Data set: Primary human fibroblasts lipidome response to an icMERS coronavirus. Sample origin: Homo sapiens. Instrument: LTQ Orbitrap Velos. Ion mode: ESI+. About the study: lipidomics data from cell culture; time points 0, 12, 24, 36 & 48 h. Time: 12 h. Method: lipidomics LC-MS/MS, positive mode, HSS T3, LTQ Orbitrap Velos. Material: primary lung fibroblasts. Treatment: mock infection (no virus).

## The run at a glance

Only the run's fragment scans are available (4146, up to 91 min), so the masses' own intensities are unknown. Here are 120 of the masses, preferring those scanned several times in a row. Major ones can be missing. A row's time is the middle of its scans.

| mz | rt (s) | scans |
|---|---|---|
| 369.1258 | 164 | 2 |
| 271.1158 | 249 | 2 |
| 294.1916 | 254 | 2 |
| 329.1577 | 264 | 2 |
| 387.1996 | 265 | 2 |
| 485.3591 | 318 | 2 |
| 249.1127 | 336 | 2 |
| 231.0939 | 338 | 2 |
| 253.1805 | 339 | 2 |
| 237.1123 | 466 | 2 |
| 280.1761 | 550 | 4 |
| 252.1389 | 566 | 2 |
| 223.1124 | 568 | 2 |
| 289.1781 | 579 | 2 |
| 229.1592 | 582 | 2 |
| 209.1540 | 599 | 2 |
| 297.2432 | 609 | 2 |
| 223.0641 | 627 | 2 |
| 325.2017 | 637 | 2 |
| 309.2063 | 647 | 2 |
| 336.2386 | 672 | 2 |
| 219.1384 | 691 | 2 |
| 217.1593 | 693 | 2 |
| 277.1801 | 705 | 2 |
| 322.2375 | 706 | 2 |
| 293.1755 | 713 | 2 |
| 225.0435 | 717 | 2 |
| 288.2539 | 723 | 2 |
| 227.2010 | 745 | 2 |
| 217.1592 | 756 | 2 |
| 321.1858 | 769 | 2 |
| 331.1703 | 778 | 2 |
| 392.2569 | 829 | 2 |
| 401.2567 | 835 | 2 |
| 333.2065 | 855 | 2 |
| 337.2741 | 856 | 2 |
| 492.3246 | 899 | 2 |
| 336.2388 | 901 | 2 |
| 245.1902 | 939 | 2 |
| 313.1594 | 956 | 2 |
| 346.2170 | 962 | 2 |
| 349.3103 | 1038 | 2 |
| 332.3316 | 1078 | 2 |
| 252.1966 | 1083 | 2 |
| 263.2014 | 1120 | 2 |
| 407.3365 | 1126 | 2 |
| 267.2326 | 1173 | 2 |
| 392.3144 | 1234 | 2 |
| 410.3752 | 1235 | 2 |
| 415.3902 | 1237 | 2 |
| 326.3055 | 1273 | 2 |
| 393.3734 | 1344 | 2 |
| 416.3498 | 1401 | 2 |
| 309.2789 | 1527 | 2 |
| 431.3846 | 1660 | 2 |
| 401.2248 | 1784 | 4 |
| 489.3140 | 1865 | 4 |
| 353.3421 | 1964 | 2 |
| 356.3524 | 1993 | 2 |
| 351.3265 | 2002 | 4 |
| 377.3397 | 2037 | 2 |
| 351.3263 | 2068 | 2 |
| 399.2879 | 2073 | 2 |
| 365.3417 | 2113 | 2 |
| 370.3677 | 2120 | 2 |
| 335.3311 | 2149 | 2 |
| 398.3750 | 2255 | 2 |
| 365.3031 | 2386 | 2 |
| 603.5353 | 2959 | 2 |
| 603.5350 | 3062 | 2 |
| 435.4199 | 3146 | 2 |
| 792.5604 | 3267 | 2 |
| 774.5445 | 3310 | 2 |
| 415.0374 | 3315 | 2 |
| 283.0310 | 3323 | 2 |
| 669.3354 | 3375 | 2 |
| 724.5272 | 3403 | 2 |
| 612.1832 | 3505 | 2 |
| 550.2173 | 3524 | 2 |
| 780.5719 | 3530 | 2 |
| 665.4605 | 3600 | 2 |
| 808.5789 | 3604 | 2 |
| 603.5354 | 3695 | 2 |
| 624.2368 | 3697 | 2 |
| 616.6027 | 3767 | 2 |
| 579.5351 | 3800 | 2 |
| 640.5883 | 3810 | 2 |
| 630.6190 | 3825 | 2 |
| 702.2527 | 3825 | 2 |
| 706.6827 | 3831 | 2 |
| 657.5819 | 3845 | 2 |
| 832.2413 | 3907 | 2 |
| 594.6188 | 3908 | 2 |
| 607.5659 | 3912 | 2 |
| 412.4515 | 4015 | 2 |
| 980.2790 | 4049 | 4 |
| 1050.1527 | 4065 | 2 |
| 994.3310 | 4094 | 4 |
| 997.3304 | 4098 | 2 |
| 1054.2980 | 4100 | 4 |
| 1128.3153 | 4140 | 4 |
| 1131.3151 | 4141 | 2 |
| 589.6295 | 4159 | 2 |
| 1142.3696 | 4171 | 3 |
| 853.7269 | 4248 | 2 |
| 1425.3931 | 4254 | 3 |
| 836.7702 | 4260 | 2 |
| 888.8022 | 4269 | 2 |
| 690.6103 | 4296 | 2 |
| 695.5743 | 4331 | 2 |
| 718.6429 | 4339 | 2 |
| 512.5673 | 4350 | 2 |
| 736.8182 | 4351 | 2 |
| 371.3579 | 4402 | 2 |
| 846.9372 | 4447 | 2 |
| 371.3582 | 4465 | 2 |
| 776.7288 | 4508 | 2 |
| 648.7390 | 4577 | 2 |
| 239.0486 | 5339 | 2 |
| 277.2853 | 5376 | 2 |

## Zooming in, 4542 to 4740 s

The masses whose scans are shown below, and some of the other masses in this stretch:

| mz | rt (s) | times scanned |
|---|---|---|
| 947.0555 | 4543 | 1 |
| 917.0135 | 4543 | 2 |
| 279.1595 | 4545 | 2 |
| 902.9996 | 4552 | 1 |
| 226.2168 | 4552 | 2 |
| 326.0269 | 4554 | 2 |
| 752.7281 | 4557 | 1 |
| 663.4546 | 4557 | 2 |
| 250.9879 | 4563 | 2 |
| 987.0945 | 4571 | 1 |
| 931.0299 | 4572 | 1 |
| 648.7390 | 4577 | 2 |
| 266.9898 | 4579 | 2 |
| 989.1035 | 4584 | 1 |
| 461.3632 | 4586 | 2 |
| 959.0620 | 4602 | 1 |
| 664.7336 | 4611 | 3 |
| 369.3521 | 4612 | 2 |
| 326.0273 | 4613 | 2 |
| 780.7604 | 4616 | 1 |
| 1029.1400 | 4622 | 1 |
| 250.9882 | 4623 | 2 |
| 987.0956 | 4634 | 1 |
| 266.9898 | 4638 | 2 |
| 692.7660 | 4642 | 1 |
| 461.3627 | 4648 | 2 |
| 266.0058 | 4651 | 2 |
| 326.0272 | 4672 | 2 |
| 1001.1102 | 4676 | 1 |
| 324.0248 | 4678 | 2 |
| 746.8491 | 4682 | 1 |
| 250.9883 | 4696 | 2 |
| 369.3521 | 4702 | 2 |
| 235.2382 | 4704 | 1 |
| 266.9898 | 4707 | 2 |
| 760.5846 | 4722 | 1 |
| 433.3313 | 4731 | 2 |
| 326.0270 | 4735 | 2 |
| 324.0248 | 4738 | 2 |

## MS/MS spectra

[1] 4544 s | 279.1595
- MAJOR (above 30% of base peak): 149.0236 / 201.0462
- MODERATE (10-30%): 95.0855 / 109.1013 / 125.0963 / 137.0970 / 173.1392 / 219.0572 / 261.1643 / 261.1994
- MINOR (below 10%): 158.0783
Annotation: C16H23O4+; most likely C16H22O4 as [M+H]+. No structure assigned. Likely class: Benzene and substituted derivatives.
Fragment ions: 149.0236 = C8H5O3+; 137.0970 = C9H13O+; 125.0963 = C8H13O+; 109.1013 = C8H13+; 95.0855 = C7H11+

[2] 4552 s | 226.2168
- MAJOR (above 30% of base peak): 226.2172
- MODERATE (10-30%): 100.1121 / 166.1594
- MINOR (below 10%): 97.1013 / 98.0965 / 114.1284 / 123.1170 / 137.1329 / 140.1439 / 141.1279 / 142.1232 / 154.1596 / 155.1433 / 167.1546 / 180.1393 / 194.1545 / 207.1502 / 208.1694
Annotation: Ion formula C14H28NO+; adduct and structure open.
Fragment ions: 226.2172 = C14H28NO+ (precursor); 166.1594 = C11H20N+; 155.1433 = C10H19O+; 154.1596 = C10H20N+; 142.1232 = C8H16NO+; 141.1279 = C9H17O+; 140.1439 = C9H18N+; 137.1329 = C10H17+; 123.1170 = C9H15+; 114.1284 = C7H16N+; 100.1121 = C6H14N+; 98.0965 = C6H12N+; 97.1013 = C7H13+

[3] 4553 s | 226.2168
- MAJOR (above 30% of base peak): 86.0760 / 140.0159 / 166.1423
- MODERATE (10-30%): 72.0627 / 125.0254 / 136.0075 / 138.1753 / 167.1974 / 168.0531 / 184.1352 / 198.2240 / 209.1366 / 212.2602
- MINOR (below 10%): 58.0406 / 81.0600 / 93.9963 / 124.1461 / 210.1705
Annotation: Ion formula C14H28NO+; adduct and structure open. This scan alone may not settle the call. Much of the strong signal is not assigned to this ion.

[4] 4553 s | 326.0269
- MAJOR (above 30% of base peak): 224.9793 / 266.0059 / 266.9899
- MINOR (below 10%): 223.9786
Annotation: Ranked ion formulas (unconfirmed): C12H12N3O4S2+, score 0.82. The first would be C12H11N3O4S2 as [M+H]+. Assuming C12H12N3O4S2+: fragments: 266.9899 C10H7N2O3S2+, 266.0059 C10H8N3O2S2+, 224.9793 C8H5N2O2S2+, 223.9786 C4H6N3O4S2+. Neutral losses: C2H4O2 to 266.0059.

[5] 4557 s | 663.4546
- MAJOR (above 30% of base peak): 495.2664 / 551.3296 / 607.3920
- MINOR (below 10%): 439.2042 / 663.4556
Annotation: [M+H]+ of C42H63O4P, probably Tris(2,4-di-tert-butylphenyl)phosphate, CC(C)(C)c1ccc(OP(=O)(Oc2ccc(C(C)(C)C)cc2C(C)(C)C)Oc2ccc(C(C)(C)C)cc2C(C)(C)C)c(C(C)(C)C)c1. Likely class: Organic phosphoric acids and derivatives.
Fragment ions: 663.4556 = C42H64O4P+ (precursor); 607.3920 = C38H56O4P+; 551.3296 = C34H48O4P+; 495.2664 = C30H40O4P+; 439.2042 = C26H32O4P+
Possible structures for C42H63O4P [M+H]+ (probability): Tris(2,4-di-tert-butylphenyl)phosphate, CC(C)(C)c1ccc(OP(=O)(Oc2ccc(C(C)(C)C)cc2C(C)(C)C)Oc2ccc(C(C)(C)C)cc2C(C)(C)C)c(C(C)(C)C)c1, p=0.80; tris(3,5-ditert-butylphenyl) phosphate, CC(C)(C)c1cc(OP(=O)(Oc2cc(C(C)(C)C)cc(C(C)(C)C)c2)Oc2cc(C(C)(C)C)cc(C(C)(C)C)c2)cc(C(C)(C)C)c1, p=0.04; something else, p=0.16

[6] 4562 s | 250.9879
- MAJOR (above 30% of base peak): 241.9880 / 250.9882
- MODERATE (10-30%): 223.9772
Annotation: Likely inorganic or metal-containing ion. This scan alone may not settle the call.

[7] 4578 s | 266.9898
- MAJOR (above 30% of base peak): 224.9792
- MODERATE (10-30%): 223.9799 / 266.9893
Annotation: Likely inorganic or metal-containing ion.

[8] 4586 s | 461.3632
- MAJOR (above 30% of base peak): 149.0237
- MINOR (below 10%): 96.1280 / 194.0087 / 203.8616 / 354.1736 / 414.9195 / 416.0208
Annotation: Tentative composition C29H49O4+. Likely class: Benzene and substituted derivatives.
Fragment ions: 149.0237 = C8H5O3+
Possible structures for C29H48O4 [M+H]+ (probability): 1-O-decyl 2-O-undecyl benzene-1,2-dicarboxylate, CCCCCCCCCCCOC(=O)c1ccccc1C(=O)OCCCCCCCCCC, p=0.20; 1-O-decyl 2-O-(9-methyldecyl) benzene-1,2-dicarboxylate, CCCCCCCCCCOC(=O)c1ccccc1C(=O)OCCCCCCCCC(C)C, p=0.05; 1-O-hexadecyl 2-O-(3-methylbutyl) benzene-1,2-dicarboxylate, CCCCCCCCCCCCCCCCOC(=O)c1ccccc1C(=O)OCCC(C)C, p=0.04; CCCCCCCCCCCCCCOC(=O)c1ccccc1C(=O)OC(C)CCC(C)C, p=0.04; 2-O-(8-methylnonyl) 1-O-undecyl benzene-1,2-dicarboxylate, CCCCCCCCCCCOC(=O)c1ccccc1C(=O)OCCCCCCCC(C)C, p=0.03; something else, p=0.64

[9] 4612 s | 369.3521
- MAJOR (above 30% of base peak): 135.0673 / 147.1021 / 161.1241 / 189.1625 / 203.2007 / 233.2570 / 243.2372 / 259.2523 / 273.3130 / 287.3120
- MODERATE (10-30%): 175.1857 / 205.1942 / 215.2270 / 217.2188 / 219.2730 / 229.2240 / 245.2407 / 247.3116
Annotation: Ion formula C27H45+; adduct and structure open. This scan alone may not settle the call. Much of the strong signal is not assigned to this ion.

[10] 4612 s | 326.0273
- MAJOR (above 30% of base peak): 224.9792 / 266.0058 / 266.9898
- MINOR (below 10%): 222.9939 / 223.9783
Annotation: Ranked ion formulas (unconfirmed): C14H7F3NO5+, score 0.35. Neutral losses: C2H4O2 to 266.0058.

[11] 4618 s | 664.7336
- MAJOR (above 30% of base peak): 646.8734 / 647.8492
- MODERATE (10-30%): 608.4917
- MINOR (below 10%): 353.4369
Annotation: Likely inorganic or metal-containing ion. This scan alone may not settle the call.

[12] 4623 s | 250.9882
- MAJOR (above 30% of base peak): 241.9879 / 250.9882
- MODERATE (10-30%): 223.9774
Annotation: Likely inorganic or metal-containing ion. This scan alone may not settle the call.

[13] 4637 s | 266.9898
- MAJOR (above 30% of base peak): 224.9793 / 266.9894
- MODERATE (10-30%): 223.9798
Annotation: Likely inorganic or metal-containing ion.

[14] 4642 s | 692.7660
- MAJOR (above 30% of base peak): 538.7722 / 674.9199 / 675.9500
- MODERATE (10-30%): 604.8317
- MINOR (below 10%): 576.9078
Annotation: Likely inorganic or metal-containing ion.

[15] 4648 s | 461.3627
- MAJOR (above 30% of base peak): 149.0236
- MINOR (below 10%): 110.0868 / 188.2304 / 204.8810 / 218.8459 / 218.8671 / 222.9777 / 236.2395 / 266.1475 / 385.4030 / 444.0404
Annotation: Tentative composition C29H49O4+.
Fragment ions: 149.0236 = C8H5O3+
Possible structures for C29H48O4 [M+H]+ (probability): 1-O-decyl 2-O-undecyl benzene-1,2-dicarboxylate, CCCCCCCCCCCOC(=O)c1ccccc1C(=O)OCCCCCCCCCC, p=0.20; 1-O-decyl 2-O-(9-methyldecyl) benzene-1,2-dicarboxylate, CCCCCCCCCCOC(=O)c1ccccc1C(=O)OCCCCCCCCC(C)C, p=0.06; 1-O-hexadecyl 2-O-(3-methylbutyl) benzene-1,2-dicarboxylate, CCCCCCCCCCCCCCCCOC(=O)c1ccccc1C(=O)OCCC(C)C, p=0.04; 2-O-(8-methylnonyl) 1-O-undecyl benzene-1,2-dicarboxylate, CCCCCCCCCCCOC(=O)c1ccccc1C(=O)OCCCCCCCC(C)C, p=0.04; 2-O-hexan-3-yl 1-O-pentadecyl benzene-1,2-dicarboxylate, CCCCCCCCCCCCCCCOC(=O)c1ccccc1C(=O)OC(CC)CCC, p=0.04; something else, p=0.62

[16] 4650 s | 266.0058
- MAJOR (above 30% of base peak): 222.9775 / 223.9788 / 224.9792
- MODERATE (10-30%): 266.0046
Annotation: Likely inorganic or metal-containing ion.

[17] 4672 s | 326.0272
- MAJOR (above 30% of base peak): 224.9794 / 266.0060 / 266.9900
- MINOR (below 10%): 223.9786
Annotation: Ranked ion formulas (unconfirmed): C14H7F3NO5+, score 0.35. Neutral losses: C2H4O2 to 266.0060.

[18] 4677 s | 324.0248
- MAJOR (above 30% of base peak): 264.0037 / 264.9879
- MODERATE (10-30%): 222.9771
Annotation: Ranked ion formulas (unconfirmed): C11H12NNaO7P+, score 0.25. Neutral losses: C2H4O2 to 264.0037.

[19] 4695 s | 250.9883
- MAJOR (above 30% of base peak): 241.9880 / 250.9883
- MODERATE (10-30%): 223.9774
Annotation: Likely inorganic or metal-containing ion. This scan alone may not settle the call.

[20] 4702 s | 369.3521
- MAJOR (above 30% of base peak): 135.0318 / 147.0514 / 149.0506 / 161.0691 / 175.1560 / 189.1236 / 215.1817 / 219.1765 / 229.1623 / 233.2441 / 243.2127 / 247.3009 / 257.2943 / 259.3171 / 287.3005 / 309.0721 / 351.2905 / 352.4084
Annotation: Ion formula C27H45+; adduct and structure open. This scan alone may not settle the call. Much of the strong signal is not assigned to this ion.

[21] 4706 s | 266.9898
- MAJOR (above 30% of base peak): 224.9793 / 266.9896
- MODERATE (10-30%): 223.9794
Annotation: Likely inorganic or metal-containing ion.

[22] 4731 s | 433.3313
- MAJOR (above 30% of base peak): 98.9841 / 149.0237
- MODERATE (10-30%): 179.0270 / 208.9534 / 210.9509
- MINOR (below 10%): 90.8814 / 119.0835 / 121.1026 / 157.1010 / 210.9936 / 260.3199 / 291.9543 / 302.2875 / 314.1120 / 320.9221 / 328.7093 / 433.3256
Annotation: Tentative composition C27H45O4+. Much of the strong signal is not assigned to this ion.

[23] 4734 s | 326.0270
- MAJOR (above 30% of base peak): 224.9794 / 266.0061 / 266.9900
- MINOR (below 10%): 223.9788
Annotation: Ranked ion formulas (unconfirmed): C12H12N3O4S2+, score 0.82. The first would be C12H11N3O4S2 as [M+H]+. Assuming C12H12N3O4S2+: assigned ions: 266.9900 C10H7N2O3S2+, 266.0061 C10H8N3O2S2+, 224.9794 C8H5N2O2S2+, 223.9788 C4H6N3O4S2+. Neutral losses: C2H4O2 to 266.0061.

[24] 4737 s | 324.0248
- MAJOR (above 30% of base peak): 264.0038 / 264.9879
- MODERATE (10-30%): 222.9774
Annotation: Ranked ion formulas (unconfirmed): C11H12NNaO7P+, score 0.27. Neutral losses: C2H4O2 to 264.0038.

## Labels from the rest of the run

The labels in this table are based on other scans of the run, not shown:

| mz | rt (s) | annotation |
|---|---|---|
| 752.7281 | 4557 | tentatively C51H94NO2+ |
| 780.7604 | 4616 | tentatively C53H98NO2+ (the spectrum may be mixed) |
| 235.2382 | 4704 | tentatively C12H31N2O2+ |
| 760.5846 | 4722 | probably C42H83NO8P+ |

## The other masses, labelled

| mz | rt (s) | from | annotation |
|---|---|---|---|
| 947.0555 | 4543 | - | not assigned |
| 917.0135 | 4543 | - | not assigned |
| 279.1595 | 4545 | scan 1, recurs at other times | probably C16H22O4 [M+H]+ (perhaps background, or a peak's tail) |
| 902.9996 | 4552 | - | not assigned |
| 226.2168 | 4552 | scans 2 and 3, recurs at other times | C14H28NO+ (perhaps background, or a peak's tail) |
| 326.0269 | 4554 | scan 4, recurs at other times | not assigned (perhaps background, or a peak's tail) |
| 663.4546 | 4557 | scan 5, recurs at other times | likely Tris(2,4-di-tert-butylphenyl)phosphate, C42H63O4P [M+H]+, usually a lab contaminant (perhaps background, or a peak's tail) |
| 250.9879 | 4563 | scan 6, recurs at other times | probably an inorganic or metal-containing ion (perhaps background, or a peak's tail) |
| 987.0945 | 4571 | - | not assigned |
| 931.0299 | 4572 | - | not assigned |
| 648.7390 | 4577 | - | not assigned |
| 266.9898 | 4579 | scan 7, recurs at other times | probably an inorganic or metal-containing ion (perhaps background, or a peak's tail) |
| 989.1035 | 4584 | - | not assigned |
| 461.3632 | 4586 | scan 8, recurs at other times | tentatively C29H49O4+ (perhaps background, or a peak's tail) |
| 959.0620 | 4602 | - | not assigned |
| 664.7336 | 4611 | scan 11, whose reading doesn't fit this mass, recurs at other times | not assigned (perhaps background, or a peak's tail) |
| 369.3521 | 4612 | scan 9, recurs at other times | probably C27H45+ (the spectrum may be mixed) (perhaps background, or a peak's tail) |
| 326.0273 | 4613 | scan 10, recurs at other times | not assigned (perhaps background, or a peak's tail) |
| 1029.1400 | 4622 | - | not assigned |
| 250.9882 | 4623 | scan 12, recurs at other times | probably an inorganic or metal-containing ion (perhaps background, or a peak's tail) |
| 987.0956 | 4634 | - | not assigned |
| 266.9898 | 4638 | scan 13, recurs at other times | probably an inorganic or metal-containing ion (perhaps background, or a peak's tail) |
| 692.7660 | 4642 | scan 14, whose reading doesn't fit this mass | not assigned |
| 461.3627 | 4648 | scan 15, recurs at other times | tentatively C29H49O4+ (perhaps background, or a peak's tail) |
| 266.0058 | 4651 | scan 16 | probably an inorganic or metal-containing ion |
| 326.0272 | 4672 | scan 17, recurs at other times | not assigned (perhaps background, or a peak's tail) |
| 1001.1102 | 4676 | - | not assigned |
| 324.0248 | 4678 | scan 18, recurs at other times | not assigned (perhaps background, or a peak's tail) |
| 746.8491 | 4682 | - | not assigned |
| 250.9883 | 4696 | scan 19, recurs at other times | probably an inorganic or metal-containing ion (perhaps background, or a peak's tail) |
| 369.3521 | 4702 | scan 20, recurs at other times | probably C27H45+ (the spectrum may be mixed) (perhaps background, or a peak's tail) |
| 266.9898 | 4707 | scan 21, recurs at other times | probably an inorganic or metal-containing ion (perhaps background, or a peak's tail) |
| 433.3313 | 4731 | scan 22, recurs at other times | tentatively C27H45O4+ (the spectrum may be mixed) (perhaps background, or a peak's tail) |
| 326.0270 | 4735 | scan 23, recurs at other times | not assigned (perhaps background, or a peak's tail) |
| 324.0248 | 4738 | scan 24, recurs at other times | not assigned (perhaps background, or a peak's tail) |